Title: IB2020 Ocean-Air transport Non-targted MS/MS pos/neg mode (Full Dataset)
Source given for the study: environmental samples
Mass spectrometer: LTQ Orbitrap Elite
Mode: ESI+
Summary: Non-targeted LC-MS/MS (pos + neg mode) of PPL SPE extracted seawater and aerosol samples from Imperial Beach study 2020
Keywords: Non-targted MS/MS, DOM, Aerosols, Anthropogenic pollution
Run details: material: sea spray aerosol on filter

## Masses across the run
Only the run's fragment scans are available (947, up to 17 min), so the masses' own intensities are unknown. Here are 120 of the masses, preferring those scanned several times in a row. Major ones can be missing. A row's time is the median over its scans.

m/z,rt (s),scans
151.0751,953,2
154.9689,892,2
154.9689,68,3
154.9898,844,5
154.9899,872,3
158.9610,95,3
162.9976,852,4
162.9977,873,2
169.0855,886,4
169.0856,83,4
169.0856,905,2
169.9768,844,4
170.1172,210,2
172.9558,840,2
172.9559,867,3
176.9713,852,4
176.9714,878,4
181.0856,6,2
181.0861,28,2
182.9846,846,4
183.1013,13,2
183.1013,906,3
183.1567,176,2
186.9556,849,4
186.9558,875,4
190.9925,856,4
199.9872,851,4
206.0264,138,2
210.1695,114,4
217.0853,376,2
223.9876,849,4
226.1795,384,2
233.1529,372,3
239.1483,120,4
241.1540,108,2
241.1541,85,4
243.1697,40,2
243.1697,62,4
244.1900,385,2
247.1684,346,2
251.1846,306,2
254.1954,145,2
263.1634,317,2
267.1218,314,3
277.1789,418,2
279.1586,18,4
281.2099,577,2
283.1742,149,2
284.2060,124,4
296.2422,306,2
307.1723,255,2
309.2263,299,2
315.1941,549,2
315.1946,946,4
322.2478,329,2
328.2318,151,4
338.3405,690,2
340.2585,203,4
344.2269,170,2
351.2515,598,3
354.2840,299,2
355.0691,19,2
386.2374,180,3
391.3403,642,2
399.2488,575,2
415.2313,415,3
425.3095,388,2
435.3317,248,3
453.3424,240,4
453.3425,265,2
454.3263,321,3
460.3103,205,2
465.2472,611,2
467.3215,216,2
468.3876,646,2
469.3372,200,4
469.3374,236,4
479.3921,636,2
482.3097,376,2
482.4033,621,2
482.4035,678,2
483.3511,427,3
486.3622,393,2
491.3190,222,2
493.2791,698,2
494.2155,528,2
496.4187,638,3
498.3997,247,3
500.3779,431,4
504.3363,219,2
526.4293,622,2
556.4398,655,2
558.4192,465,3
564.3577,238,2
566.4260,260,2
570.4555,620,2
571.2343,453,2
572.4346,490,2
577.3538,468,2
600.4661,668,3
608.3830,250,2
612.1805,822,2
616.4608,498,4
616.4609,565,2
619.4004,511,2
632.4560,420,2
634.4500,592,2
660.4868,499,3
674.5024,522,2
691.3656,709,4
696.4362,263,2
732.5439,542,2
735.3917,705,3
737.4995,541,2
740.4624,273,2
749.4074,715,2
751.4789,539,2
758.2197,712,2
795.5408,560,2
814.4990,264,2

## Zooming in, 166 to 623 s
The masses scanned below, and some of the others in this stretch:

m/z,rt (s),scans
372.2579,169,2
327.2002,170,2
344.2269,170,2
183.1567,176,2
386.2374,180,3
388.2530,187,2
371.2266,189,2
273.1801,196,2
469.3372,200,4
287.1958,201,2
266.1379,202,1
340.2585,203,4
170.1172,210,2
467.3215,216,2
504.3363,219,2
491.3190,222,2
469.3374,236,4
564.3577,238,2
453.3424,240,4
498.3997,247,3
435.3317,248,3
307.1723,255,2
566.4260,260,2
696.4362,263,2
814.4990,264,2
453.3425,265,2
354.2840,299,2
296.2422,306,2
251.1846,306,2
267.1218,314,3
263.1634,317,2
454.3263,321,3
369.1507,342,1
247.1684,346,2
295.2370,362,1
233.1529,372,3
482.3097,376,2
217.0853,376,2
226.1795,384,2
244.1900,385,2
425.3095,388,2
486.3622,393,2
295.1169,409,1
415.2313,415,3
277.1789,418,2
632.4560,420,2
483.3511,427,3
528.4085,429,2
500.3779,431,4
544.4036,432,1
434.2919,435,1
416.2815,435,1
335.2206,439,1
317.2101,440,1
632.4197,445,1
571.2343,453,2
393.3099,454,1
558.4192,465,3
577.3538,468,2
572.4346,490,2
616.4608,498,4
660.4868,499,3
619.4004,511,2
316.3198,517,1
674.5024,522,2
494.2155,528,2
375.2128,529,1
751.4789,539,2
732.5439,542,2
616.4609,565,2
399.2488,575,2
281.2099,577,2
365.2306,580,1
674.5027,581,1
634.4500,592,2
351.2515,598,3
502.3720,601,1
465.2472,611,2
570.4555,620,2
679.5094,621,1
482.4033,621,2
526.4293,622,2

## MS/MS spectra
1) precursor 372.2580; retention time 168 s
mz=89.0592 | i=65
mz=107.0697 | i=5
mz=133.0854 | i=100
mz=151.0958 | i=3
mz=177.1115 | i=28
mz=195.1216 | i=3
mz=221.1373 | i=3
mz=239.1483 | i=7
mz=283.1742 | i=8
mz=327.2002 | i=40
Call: Ion C16H38NO8+, likely [M+NH4]+ of C16H34O8; structure open. Confidence 0.95.
Candidates for C16H34O8 [M+NH4]+, with the chance of each:
- CCOCCOCCOCCOCCOCCOCCOCCO, p=20%
- none of these, p=80%
Assigned peaks:
- 327.2002: C14H31O8+ (loss of C2H7N)
- 283.1742: C12H27O7+ (loss of C4H11NO)
- 239.1483: C10H23O6+
- 177.1115: C8H17O4+
- 133.0854: C6H13O3+
- 107.0697: C4H11O3+
- 89.0592: C4H9O2+

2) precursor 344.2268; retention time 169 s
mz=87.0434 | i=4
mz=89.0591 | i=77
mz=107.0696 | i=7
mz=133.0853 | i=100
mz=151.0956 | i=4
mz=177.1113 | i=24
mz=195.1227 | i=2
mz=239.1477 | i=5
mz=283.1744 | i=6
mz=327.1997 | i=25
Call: Best structure, with high confidence: heptaethylene glycol, OCCOCCOCCOCCOCCOCCOCCO (C14H30O8, [M+NH4]+). Confidence 0.95.
Candidates for C14H30O8 [M+NH4]+, with the chance of each:
- heptaethylene glycol, OCCOCCOCCOCCOCCOCCOCCO, p=95%
- none of these, p=5%
Assigned peaks:
- 327.1997: C14H31O8+ (loss of NH3)
- 283.1744: C12H27O7+ (loss of C2H7NO)
- 239.1477: C10H23O6+
- 177.1113: C8H17O4+
- 151.0956: C6H15O4+
- 133.0853: C6H13O3+
- 107.0696: C4H11O3+
- 89.0591: C4H9O2+

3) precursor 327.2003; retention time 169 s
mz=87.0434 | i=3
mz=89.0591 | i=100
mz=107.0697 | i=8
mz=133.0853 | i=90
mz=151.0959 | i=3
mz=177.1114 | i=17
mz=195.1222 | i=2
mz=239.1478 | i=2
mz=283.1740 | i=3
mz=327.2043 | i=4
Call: Elutes with scan 2, and the two masses fit one molecule, C14H30O8, as [M+NH4]+ there and [M+H]+ here. That would make the ion C14H31O8+.
Assigned peaks:
- 177.1114: C8H17O4+
- 133.0853: C6H13O3+
- 107.0697: C4H11O3+
- 89.0591: C4H9O2+

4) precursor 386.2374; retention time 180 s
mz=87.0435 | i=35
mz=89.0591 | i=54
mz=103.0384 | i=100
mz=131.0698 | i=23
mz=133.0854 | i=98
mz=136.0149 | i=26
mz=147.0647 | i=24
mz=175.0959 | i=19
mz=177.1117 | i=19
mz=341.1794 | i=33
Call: Ion C16H36NO9+, likely [M+NH4]+ of C16H32O9; structure open. Confidence 0.95.
Candidates for C16H32O9 [M+NH4]+, with the chance of each:
- CCOC(=O)COCCOCCOCCOCCOCCOCCO, p=14%
- none of these, p=86%
Assigned peaks:
- 341.1794: C14H29O9+ (loss of C2H7N)
- 177.1117: C8H17O4+
- 175.0959: C8H15O4+
- 147.0647: C6H11O4+
- 136.0149: C7H4O3+•
- 133.0854: C6H13O3+
- 131.0698: C6H11O3+
- 103.0384: C4H7O3+
- 89.0591: C4H9O2+
- 87.0435: C4H7O2+

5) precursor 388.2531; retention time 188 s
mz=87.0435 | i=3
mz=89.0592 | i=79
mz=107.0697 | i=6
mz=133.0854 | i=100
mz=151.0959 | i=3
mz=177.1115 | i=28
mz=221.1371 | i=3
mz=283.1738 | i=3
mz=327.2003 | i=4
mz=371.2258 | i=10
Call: Best structure, with high confidence: Octaethylene glycol, OCCOCCOCCOCCOCCOCCOCCOCCO (C16H34O9, [M+NH4]+). Confidence 0.90.
Candidates for C16H34O9 [M+NH4]+, with the chance of each:
- Octaethylene glycol, OCCOCCOCCOCCOCCOCCOCCOCCO, p=90%
- none of these, p=10%
Assigned peaks:
- 371.2258: C16H35O9+ (loss of NH3)
- 177.1115: C8H17O4+
- 133.0854: C6H13O3+
- 107.0697: C4H11O3+
- 89.0592: C4H9O2+

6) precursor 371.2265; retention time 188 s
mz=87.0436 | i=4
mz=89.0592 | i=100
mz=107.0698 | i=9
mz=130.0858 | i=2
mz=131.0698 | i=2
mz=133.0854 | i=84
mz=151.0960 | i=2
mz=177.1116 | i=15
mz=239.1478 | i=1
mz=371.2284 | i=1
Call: Comes out with scan 5, and the two masses fit one molecule, C16H34O9, as [M+NH4]+ there and [M+H]+ here. The ion is then C16H35O9+.
Assigned peaks:
- 371.2284: precursor
- 177.1116: C8H17O4+
- 133.0854: C6H13O3+
- 107.0698: C4H11O3+
- 89.0592: C4H9O2+
- 87.0436: C4H7O2+

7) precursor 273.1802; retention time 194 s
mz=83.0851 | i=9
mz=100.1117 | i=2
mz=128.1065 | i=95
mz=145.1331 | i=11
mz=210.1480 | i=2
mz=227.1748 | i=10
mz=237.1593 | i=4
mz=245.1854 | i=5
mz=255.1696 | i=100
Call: Ion C13H25N2O4+, likely [M+H]+ of C13H24N2O4; structure open. Confidence 0.91.
Assigned peaks:
- 255.1696: C13H23N2O3+ (loss of H2O)
- 245.1854: C12H25N2O3+ (loss of CO)
- 237.1593: C13H21N2O2+ (loss of 2 H2O)
- 227.1748: C12H23N2O2+ (loss of CH2O2)
- 145.1331: C7H17N2O+
- 128.1065: C7H14NO+
- 83.0851: C6H11+

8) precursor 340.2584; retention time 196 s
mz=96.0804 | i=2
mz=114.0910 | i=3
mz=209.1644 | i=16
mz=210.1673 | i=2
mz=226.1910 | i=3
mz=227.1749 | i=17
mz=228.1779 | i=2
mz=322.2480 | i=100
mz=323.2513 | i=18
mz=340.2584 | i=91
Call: Ion formula C18H34N3O3+; adduct and structure open. Confidence 1.00.
Assigned peaks:
- 340.2584: precursor
- 322.2480: C18H32N3O2+ (loss of H2O)
- 227.1749: C12H23N2O2+
- 209.1644: C12H21N2O+

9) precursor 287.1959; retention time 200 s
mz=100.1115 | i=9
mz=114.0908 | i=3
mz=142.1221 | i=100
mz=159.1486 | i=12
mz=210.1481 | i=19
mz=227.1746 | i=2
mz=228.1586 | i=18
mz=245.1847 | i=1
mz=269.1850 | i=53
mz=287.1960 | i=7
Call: Ion C14H27N2O4+, likely [M+H]+ of C14H26N2O4; structure open. Confidence 0.96.
Candidates for C14H26N2O4 [M+H]+, with the chance of each:
- CC(=O)NCCCCCCNC(=O)CCCCC(=O)O (in silico), p=17%
- none of these, p=83%
Assigned peaks:
- 287.1960: precursor
- 269.1850: C14H25N2O3+ (loss of H2O)
- 228.1586: C12H22NO3+ (loss of C2H5NO)
- 210.1481: C12H20NO2+ (loss of C2H7NO2)
- 159.1486: C8H19N2O+
- 142.1221: C8H16NO+
- 100.1115: C6H14N+

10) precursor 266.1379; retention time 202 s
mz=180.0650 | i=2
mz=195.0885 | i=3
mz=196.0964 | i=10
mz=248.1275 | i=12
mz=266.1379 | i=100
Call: Ion formula C14H20NO4+; adduct and structure open. Confidence 0.99.
Assigned peaks:
- 266.1379: precursor
- 248.1275: C14H18NO3+ (loss of H2O)
- 196.0964: C10H14NO3+ (loss of C4H6O)
- 195.0885: C10H13NO3+•
- 180.0650: C9H10NO3+ (loss of C5H10O)

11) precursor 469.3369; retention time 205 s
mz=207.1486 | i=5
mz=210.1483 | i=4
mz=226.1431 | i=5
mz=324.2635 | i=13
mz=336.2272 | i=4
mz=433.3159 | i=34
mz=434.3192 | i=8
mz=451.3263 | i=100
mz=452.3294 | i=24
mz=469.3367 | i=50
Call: Ion C24H45N4O5+, likely [M+H]+ of C24H44N4O5; structure open. Confidence 0.97.
Assigned peaks:
- 469.3367: precursor
- 451.3263: C24H43N4O4+ (loss of H2O)
- 433.3159: C24H41N4O3+ (loss of 2 H2O)
- 324.2635: C18H34N3O2+
- 226.1431: C12H20NO3+
- 207.1486: C12H19N2O+

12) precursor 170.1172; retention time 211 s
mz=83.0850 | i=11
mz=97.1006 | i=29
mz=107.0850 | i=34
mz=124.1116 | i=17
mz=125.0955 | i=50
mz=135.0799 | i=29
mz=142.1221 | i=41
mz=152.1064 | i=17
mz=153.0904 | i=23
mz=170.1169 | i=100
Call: Ion formula C9H16NO2+; adduct and structure open. Confidence 1.00.
Assigned peaks:
- 170.1169: precursor
- 153.0904: C9H13O2+ (loss of NH3)
- 152.1064: C9H14NO+ (loss of H2O)
- 142.1221: C8H16NO+ (loss of CO)
- 135.0799: C9H11O+ (loss of H2O + NH3)
- 125.0955: C8H13O+ (loss of CH3NO)
- 124.1116: C8H14N+ (loss of CH2O2)
- 107.0850: C8H11+ (loss of CH5NO2)
- 97.1006: C7H13+ (loss of C2H3NO2)
- 83.0850: C6H11+ (loss of C3H5NO2)

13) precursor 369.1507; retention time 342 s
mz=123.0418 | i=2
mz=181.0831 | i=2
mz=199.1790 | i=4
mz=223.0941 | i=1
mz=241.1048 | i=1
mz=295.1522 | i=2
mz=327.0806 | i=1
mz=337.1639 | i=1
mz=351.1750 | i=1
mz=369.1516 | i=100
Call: Ion formula probably C16H26NaO8+.

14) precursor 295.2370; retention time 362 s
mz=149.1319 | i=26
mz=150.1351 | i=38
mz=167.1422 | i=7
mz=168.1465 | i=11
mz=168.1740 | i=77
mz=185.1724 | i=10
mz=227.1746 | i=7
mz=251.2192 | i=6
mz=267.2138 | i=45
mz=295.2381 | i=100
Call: By mass alone: 168.1740 C11H22N+, 167.1422 C11H19O+, 149.1319 C11H17+. No formula scored well. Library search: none.

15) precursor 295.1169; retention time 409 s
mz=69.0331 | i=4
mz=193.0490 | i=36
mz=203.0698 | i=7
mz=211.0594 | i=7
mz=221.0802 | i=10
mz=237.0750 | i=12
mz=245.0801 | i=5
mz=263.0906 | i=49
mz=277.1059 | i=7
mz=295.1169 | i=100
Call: Ion formula C15H19O6+; adduct and structure open. Confidence 1.00.
Assigned peaks:
- 295.1169: precursor
- 277.1059: C15H17O5+ (loss of H2O)
- 263.0906: C14H15O5+ (loss of CH4O)
- 245.0801: C14H13O4+
- 237.0750: C12H13O5+ (loss of C3H6O)
- 221.0802: C12H13O4+ (loss of C3H6O2)
- 211.0594: C10H11O5+ (loss of C5H8O)
- 203.0698: C12H11O3+ (loss of C3H8O3)
- 193.0490: C10H9O4+
- 69.0331: C4H5O+

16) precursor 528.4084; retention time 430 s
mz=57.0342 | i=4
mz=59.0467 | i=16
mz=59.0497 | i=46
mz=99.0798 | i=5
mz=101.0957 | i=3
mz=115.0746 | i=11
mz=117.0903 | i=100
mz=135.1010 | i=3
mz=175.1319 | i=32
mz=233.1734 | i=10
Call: Ion C26H58NO9+, likely [M+NH4]+ of C26H54O9; structure open. Confidence 0.94.
Candidates for C26H54O9 [M+NH4]+, with the chance of each:
- CCOC(C)COC(C)COC(C)COC(C)COC(C)COC(C)COC(C)COC(C)CO, p=39%
- CCOCC(C)OCC(C)OCC(C)OCC(C)OCC(C)OCC(C)OCC(C)OCC(C)O, p=30%
- none of these, p=31%
Assigned peaks:
- 233.1734: C12H25O4+
- 175.1319: C9H19O3+
- 117.0903: C6H13O2+
- 115.0746: C6H11O2+
- 99.0798: C6H11O+
- 59.0497: C3H7O+

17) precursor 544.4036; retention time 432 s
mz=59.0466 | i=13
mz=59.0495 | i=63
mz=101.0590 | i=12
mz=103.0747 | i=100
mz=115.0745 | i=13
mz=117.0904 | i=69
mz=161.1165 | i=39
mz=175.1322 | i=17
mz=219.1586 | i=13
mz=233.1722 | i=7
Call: Ion C26H58NO10+, likely [M+NH4]+ of C26H54O10; structure open. Confidence 0.99.
Assigned peaks:
- 219.1586: C11H23O4+
- 175.1322: C9H19O3+
- 161.1165: C8H17O3+
- 117.0904: C6H13O2+
- 115.0745: C6H11O2+
- 103.0747: C5H11O2+
- 101.0590: C5H9O2+
- 59.0495: C3H7O+

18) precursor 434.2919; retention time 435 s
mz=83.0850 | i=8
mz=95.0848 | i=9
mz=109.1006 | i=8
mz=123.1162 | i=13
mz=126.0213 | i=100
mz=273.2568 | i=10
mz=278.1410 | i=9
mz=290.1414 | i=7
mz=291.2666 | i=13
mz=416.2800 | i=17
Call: Tentatively the lipid FA 20:1;O amide of taurine (C22H43NO5S, [M+H]+). Confidence 0.67.
Assigned peaks:
- 416.2800: C22H42NO4S+ (loss of H2O)
- 291.2666: C20H35O+
- 290.1414: C13H24NO4S+
- 278.1410: C12H24NO4S+
- 273.2568: C20H33+
- 126.0213: C2H8NO3S+
- 123.1162: C9H15+
- 109.1006: C8H13+
- 95.0848: C7H11+
- 83.0850: C6H11+

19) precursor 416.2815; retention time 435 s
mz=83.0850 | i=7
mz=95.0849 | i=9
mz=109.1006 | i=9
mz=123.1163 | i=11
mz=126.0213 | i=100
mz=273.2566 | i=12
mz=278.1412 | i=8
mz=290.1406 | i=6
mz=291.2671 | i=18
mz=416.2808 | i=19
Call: Appears at about the same time as scan 18, and the two masses fit one molecule, C22H43NO5S, as [M+H]+ there and [M+H-H2O]+ here. That would make the ion C22H42NO4S+.
Assigned peaks:
- 416.2808: precursor
- 291.2671: C20H35O+
- 290.1406: C13H24NO4S+
- 278.1412: C12H24NO4S+
- 273.2566: C20H33+
- 126.0213: C2H8NO3S+
- 123.1163: C9H15+
- 109.1006: C8H13+
- 95.0849: C7H11+
- 83.0850: C6H11+

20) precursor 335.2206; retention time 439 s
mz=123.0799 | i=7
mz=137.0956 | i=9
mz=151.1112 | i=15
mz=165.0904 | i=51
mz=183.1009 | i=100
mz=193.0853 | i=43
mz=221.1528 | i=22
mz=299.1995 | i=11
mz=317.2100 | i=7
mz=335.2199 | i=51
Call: Ion formula C20H31O4+; adduct and structure open. Confidence 0.99.
Assigned peaks:
- 335.2199: precursor
- 317.2100: C20H29O3+ (loss of H2O)
- 299.1995: C20H27O2+ (loss of 2 H2O)
- 221.1528: C14H21O2+
- 193.0853: C11H13O3+
- 183.1009: C10H15O3+
- 165.0904: C10H13O2+
- 151.1112: C10H15O+
- 137.0956: C9H13O+
- 123.0799: C8H11O+

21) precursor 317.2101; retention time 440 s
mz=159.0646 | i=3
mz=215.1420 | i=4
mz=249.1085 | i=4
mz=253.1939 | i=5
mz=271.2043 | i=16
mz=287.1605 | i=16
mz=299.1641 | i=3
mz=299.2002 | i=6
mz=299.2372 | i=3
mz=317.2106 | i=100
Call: Ion C20H29O3+, likely [M+H]+ of C20H28O3; structure open. Confidence 0.94.
Candidates for C20H28O3 [M+H]+, with the chance of each:
- 7-oxo-13-epi-pimara-8,15-dien-18-oic acid, C=CC1(C)CCC2=C(C1)C(=O)CC1C(C)(C(=O)O)CCCC21C, p=6%
- CC(C)C1C=CC2=C(CCC3C(C)(C(=O)O)CCCC23C)C1=O, p=4%
- C=CC1(C)CCC2=C(CCC3C(C)(C(=O)O)CCCC23C)C1=O, p=3%
- none of these, p=87%
Assigned peaks:
- 317.2106: precursor
- 299.2002: C20H27O2+ (loss of H2O)
- 271.2043: C19H27O+ (loss of CH2O2)
- 253.1939: C19H25+ (loss of CH2O2 + H2O)
- 215.1420: C15H19O+

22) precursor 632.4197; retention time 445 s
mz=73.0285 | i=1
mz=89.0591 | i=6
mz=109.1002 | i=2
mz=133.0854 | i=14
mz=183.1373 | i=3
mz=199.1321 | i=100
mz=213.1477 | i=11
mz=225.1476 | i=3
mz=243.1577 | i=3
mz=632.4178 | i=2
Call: Ion C29H62NO13+, likely [M+NH4]+ of C29H58O13; structure open. Confidence 0.92.
Assigned peaks:
- 632.4178: precursor
- 213.1477: C12H21O3+
- 199.1321: C11H19O3+
- 133.0854: C6H13O3+
- 89.0591: C4H9O2+

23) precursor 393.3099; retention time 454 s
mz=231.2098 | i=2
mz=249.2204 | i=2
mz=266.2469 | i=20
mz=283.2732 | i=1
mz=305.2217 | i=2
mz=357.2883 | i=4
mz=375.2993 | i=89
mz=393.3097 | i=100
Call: Ion formula C23H41N2O3+; adduct and structure open. Confidence 0.99.
Assigned peaks:
- 393.3097: precursor
- 375.2993: C23H39N2O2+ (loss of H2O)
- 357.2883: C23H37N2O+ (loss of 2 H2O)
- 266.2469: C17H32NO+

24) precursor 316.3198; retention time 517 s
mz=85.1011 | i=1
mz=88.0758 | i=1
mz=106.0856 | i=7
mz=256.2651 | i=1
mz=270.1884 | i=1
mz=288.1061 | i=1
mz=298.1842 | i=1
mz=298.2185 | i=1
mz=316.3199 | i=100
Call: Ion formula C19H42NO2+; adduct and structure open. Confidence 1.00.
Assigned peaks:
- 316.3199: precursor
- 85.1011: C6H13+

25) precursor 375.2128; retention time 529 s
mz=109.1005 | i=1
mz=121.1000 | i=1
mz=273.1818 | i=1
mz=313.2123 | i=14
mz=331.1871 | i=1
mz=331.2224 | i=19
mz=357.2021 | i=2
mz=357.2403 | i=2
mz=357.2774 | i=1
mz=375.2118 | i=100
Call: Ion C20H32NaO5+, likely [M+Na]+ of C20H32O5; structure open. Confidence 0.93.
Candidates for C20H32O5 [M+Na]+, with the chance of each:
- Neorustmicin D, CCC1OC(=O)C(C)C(O)C(=O)CC(C)=CC(C)C(O)C(C)=CC1C, p=15%
- Narbonolide, CCC1OC(=O)C(C)C(=O)C(C)C(O)C(C)CC(C)C(=O)C=CC1C, p=8%
- Neorustmicin C, CCC1OC(=O)C(C)C(O)C(C)=CC(=O)CC(C)C(O)C(C)=CC1C, p=7%
- none of these, p=70%
Assigned peaks:
- 375.2118: precursor
- 357.2021: C20H30NaO4+ (loss of H2O)
- 331.2224: C19H32NaO3+ (loss of CO2)
- 331.1871: C18H28NaO4+ (loss of C2H4O)
- 313.2123: C19H30NaO2+ (loss of CH2O3)
- 273.1818: C16H26NaO2+
- 121.1000: C9H13+
- 109.1005: C8H13+

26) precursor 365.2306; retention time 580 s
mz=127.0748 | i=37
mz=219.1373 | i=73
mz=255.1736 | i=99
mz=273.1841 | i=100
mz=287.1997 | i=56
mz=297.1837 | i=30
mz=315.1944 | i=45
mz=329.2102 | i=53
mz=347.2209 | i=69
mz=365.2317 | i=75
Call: Ion formula C21H33O5+; adduct and structure open. Confidence 1.00.
Assigned peaks:
- 365.2317: precursor
- 347.2209: C21H31O4+ (loss of H2O)
- 329.2102: C21H29O3+ (loss of 2 H2O)
- 315.1944: C20H27O3+
- 297.1837: C20H25O2+
- 287.1997: C19H27O2+ (loss of C2H6O3)
- 273.1841: C18H25O2+ (loss of C3H8O3)
- 255.1736: C18H23O+
- 219.1373: C14H19O2+
- 127.0748: C7H11O2+

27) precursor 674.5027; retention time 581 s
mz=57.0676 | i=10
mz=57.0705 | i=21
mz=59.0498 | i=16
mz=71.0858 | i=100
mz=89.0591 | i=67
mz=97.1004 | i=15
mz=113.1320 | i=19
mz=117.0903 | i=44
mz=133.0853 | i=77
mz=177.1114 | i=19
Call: Ion C33H72NO12+, likely [M+NH4]+ of C33H68O12; structure open. Confidence 0.94.
Candidates for C33H68O12 [M+NH4]+, with the chance of each:
- CCCCCCCCOCC(C)OCC(C)OCC(C)OCCOCCOCCOCCOCCOCCOCCOCCO (in silico), p=21%
- CCCCCCCCCCCOCCOCCOCCOCCOCCOCCOCCOCCOCCOCCOCCO, p=4%
- none of these, p=75%
Assigned peaks:
- 177.1114: C8H17O4+
- 133.0853: C6H13O3+
- 117.0903: C6H13O2+
- 113.1320: C8H17+
- 97.1004: C7H13+
- 89.0591: C4H9O2+
- 71.0858: C5H11+
- 59.0498: C3H7O+
- 57.0705: C4H9+

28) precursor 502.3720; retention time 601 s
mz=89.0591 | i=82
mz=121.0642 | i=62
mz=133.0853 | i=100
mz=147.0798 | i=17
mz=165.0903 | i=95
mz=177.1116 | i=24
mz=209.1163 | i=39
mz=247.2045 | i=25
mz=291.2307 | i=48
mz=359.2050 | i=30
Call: Ion formula C27H52NO7+; adduct and structure open. Confidence 1.00. Likely class: Benzene and substituted derivatives.
Assigned peaks:
- 359.2050: C18H31O7+
- 247.2045: C17H27O+
- 209.1163: C12H17O3+
- 165.0903: C10H13O2+
- 147.0798: C10H11O+
- 121.0642: C8H9O+

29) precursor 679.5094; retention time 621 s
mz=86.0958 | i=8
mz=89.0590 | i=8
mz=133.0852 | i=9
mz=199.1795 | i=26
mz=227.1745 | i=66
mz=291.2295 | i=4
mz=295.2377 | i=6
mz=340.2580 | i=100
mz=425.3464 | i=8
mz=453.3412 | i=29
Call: Ion formula C36H67N6O6+; adduct and structure open. Confidence 0.99. Likely class: Carboxylic acids and derivatives.
Assigned peaks:
- 453.3412: C24H45N4O4+
- 425.3464: C23H45N4O3+
- 340.2580: C18H34N3O3+
- 295.2377: C17H31N2O2+
- 227.1745: C12H23N2O2+
- 199.1795: C11H23N2O+
- 86.0958: C5H12N+

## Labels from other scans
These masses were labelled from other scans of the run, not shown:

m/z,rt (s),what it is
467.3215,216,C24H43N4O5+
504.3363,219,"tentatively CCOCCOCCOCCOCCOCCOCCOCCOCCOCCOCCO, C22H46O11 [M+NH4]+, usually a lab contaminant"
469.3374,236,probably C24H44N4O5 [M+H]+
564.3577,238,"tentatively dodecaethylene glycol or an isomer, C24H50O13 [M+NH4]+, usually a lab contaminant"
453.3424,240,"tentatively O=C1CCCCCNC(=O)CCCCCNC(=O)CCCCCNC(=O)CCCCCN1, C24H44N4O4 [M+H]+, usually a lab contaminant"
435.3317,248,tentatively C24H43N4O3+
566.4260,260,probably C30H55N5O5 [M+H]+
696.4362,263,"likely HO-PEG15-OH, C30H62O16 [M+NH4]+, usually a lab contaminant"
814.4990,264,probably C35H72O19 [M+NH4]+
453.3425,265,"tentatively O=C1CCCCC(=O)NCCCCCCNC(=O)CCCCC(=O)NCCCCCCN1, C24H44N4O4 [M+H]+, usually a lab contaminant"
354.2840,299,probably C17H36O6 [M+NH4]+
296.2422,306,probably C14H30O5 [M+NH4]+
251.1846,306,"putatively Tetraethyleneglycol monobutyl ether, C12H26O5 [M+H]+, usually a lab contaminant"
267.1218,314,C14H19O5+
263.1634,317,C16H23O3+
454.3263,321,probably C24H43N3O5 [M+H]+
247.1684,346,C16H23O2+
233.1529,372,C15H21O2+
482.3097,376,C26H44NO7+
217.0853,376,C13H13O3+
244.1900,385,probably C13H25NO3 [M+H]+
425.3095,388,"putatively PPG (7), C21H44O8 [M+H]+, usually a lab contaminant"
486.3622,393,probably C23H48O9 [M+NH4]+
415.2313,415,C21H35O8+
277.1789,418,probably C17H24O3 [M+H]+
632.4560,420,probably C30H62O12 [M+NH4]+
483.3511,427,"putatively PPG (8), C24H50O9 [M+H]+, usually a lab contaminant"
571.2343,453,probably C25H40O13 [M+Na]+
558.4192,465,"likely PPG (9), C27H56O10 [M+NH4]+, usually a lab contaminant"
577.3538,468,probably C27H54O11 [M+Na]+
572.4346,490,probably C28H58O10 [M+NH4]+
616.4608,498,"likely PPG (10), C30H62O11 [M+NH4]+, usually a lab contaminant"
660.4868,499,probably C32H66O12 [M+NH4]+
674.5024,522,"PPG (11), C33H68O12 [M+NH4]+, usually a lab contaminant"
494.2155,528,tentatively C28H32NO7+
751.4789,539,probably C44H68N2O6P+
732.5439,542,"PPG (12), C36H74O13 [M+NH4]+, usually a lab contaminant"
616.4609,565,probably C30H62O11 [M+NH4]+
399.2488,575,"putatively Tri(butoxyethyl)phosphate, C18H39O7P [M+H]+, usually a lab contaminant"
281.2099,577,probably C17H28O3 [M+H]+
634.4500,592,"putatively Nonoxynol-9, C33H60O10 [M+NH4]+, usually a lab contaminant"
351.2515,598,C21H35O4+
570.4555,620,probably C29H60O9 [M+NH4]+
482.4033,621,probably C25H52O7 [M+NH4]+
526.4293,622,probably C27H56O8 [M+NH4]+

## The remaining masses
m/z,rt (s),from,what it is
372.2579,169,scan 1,"probably C16H34O8 [M+NH4]+, in a PEG-type series, so probably a contaminant"
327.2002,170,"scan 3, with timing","probably [M+H]+ of the molecule that gives 344.2269 (heptaethylene glycol), usually a lab contaminant"
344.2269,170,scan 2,"heptaethylene glycol, C14H30O8 [M+NH4]+, usually a lab contaminant"
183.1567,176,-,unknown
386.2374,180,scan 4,probably C16H32O9 [M+NH4]+
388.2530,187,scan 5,"Octaethylene glycol, C16H34O9 [M+NH4]+, usually a lab contaminant"
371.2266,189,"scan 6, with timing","probably [M+H]+ of the molecule that gives 388.2530 (Octaethylene glycol), usually a lab contaminant"
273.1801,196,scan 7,probably C13H24N2O4 [M+H]+
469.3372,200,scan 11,probably C24H44N4O5 [M+H]+
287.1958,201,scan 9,probably C14H26N2O4 [M+H]+
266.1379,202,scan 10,C14H20NO4+
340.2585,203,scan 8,C18H34N3O3+
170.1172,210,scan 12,C9H16NO2+
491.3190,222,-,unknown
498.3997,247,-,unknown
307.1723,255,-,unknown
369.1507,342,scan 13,tentatively C16H26NaO8+
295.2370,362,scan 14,unknown
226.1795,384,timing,probably [M+H-H2O]+ of the molecule that gives 244.1900 (C13H25NO3)
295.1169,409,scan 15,C15H19O6+
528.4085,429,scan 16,probably C26H54O9 [M+NH4]+
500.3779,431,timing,"probably [M+NH4]+ of the molecule that gives 483.3511 (putatively PPG (8)), usually a lab contaminant"
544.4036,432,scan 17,probably C26H54O10 [M+NH4]+
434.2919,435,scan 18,"tentatively FA 20:1;O amide of taurine, C22H43NO5S [M+H]+"
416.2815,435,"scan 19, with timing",probably [M+H-H2O]+ of the molecule that gives 434.2919 (tentatively FA 20:1;O amide of taurine)
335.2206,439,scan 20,C20H31O4+
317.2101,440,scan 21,probably C20H28O3 [M+H]+
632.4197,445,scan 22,probably C29H58O13 [M+NH4]+
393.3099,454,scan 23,C23H41N2O3+
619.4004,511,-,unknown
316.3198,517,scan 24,C19H42NO2+
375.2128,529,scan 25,probably C20H32O5 [M+Na]+
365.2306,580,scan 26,C21H33O5+
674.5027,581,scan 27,probably C33H68O12 [M+NH4]+
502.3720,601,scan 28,"C27H52NO7+, in a PEG-type series, so probably a contaminant"
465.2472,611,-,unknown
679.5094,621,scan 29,C36H67N6O6+

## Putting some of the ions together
- At 170 s, 2 masses probably come from one molecule, heptaethylene glycol (C14H30O8), usually a lab contaminant: 344.2269 [M+NH4]+ and 327.2002 [M+H]+.
- At 187 s, 2 masses probably come from one molecule, Octaethylene glycol (C16H34O9), usually a lab contaminant: 388.2530 [M+NH4]+ and 371.2266 [M+H]+.
- At 385 s, 2 masses probably come from one molecule, C13H25NO3: 244.1900 [M+H]+ and 226.1795 [M+H-H2O]+.
- At 427 s, 2 masses probably come from one molecule, putatively PPG (8) (C24H50O9), usually a lab contaminant: 483.3511 [M+H]+ and 500.3779 [M+NH4]+.
- At 435 s, 2 masses probably come from one molecule, tentatively FA 20:1;O amide of taurine (C22H43NO5S): 434.2919 [M+H]+ and 416.2815 [M+H-H2O]+.